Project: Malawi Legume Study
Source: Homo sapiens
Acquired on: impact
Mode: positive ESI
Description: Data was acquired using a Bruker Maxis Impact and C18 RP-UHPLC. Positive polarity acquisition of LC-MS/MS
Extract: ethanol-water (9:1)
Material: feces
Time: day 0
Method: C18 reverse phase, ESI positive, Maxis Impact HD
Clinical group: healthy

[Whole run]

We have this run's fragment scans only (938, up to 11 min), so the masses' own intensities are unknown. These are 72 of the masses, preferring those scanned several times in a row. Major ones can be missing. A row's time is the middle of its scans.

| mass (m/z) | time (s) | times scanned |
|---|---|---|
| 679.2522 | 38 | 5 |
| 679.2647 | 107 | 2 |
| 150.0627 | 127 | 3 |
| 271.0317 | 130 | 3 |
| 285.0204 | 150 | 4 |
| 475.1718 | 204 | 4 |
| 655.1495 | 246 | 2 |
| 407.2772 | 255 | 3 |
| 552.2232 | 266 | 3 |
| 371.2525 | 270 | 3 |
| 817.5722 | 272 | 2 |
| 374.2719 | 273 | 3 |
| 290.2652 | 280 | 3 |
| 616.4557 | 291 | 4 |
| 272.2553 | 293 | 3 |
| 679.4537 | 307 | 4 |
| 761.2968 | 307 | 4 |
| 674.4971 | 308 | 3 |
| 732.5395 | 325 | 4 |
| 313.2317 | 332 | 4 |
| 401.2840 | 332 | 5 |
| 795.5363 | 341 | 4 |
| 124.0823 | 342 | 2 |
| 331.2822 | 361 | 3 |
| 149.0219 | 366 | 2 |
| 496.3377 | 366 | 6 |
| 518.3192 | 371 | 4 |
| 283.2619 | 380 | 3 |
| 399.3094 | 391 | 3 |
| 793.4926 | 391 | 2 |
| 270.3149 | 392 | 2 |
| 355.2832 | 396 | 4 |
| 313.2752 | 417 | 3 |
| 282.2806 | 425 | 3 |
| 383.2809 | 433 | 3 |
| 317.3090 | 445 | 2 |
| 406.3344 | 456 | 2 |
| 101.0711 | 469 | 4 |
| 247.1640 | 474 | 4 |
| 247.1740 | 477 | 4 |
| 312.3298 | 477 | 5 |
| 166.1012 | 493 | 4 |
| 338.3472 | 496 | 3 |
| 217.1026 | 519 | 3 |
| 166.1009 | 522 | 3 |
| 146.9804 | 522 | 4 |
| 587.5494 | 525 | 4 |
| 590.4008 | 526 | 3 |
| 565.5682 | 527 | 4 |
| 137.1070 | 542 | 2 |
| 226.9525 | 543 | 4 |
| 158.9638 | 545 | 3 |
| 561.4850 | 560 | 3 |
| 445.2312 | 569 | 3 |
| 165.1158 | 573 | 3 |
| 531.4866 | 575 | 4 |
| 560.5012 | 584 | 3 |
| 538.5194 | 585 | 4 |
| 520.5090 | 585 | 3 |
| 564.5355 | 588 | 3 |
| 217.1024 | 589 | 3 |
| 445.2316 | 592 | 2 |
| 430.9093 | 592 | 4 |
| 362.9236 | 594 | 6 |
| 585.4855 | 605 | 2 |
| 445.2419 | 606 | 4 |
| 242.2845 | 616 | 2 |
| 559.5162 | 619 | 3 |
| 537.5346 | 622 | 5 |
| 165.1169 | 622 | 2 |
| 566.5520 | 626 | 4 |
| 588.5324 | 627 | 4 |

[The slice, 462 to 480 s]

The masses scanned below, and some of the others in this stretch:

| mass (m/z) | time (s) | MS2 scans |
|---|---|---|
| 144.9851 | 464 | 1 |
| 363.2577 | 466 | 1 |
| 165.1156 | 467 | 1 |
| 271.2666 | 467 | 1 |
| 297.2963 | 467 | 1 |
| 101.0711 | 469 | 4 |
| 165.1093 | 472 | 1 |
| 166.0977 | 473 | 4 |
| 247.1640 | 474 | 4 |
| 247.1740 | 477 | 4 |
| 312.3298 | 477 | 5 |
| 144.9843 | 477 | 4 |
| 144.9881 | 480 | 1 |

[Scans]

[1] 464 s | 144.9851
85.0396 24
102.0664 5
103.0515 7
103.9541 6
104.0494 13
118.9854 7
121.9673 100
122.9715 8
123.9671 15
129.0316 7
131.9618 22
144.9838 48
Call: Likely inorganic or metal-containing ion.

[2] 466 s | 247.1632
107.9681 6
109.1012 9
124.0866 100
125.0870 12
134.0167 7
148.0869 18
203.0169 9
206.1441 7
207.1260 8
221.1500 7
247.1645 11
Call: Ion formula probably C11H23N2O4+. A better scan would help confirm this. Some main peaks are unassigned, so the spectrum may be mixed.

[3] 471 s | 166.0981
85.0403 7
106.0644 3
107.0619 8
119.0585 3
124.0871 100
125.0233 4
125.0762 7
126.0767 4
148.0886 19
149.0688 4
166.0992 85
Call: Precursor loses H2O to 148.0886, C2H2O to 124.0871. Ranked ion formulas (unconfirmed): C8H12N3O+, score 0.83. The first would be C8H11N3O as [M+H]+. Assuming C8H12N3O+: peaks explained: 124.0871 C6H10N3+, 85.0403 C3H5N2O+.

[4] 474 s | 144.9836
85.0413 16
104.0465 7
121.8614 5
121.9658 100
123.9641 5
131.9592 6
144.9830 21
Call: Ion formula probably C5H2N2NaS+. A better scan would help confirm this. Some main peaks are unassigned, so the spectrum may be mixed.

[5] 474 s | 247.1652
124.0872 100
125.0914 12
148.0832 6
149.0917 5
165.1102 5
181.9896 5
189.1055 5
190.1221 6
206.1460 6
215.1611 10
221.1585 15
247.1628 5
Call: Ion formula probably C12H19N6+. A better scan would help confirm this.
Peak formulas, by exact mass: 124.0872 C6H10N3+

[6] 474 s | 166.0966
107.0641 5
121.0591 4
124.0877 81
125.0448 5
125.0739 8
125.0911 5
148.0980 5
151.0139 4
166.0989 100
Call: Ion C8H12N3O+, likely [M+H]+ of C8H11N3O; structure open. Likely class: Organonitrogen compounds. A better scan would help confirm this.
Peak formulas, by exact mass: 124.0877 C6H10N3+ loss of C2H2O | 166.0989 precursor

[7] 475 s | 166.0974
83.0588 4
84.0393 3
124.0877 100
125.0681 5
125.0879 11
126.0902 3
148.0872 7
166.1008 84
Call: Precursor loses C2H2O to 124.0877. Ranked ion formulas (unconfirmed): C8H12N3O+, score 0.81. The first would be C8H11N3O as [M+H]+. Assuming C8H12N3O+: peaks explained: 148.0872 C8H10N3+, 124.0877 C6H10N3+.

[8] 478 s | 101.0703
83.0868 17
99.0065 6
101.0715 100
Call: Ion formula probably C4H9N2O+. A better scan would help confirm this.

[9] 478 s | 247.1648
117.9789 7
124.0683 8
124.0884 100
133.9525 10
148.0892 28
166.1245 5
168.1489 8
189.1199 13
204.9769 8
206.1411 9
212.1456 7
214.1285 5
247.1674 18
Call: Ion formula probably C12H19N6+. A better scan would help confirm this.

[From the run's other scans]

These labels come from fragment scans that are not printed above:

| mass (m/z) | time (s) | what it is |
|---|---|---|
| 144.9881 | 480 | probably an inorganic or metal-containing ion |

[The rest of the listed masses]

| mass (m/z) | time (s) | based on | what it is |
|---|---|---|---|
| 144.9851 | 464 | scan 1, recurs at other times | probably an inorganic or metal-containing ion (perhaps background, or a peak's tail) |
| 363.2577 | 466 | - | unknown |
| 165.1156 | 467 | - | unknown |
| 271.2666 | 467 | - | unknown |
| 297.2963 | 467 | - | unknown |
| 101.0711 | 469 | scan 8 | tentatively C4H9N2O+ |
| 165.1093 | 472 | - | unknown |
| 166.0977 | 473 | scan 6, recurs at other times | probably C8H11N3O [M+H]+ (perhaps background, or a peak's tail) |
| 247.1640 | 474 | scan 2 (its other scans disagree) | tentatively C11H23N2O4+ (the spectrum may be mixed) |
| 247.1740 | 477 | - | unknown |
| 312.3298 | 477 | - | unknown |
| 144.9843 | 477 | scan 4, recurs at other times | tentatively C5H2N2NaS+ (the spectrum may be mixed) (perhaps background, or a peak's tail) |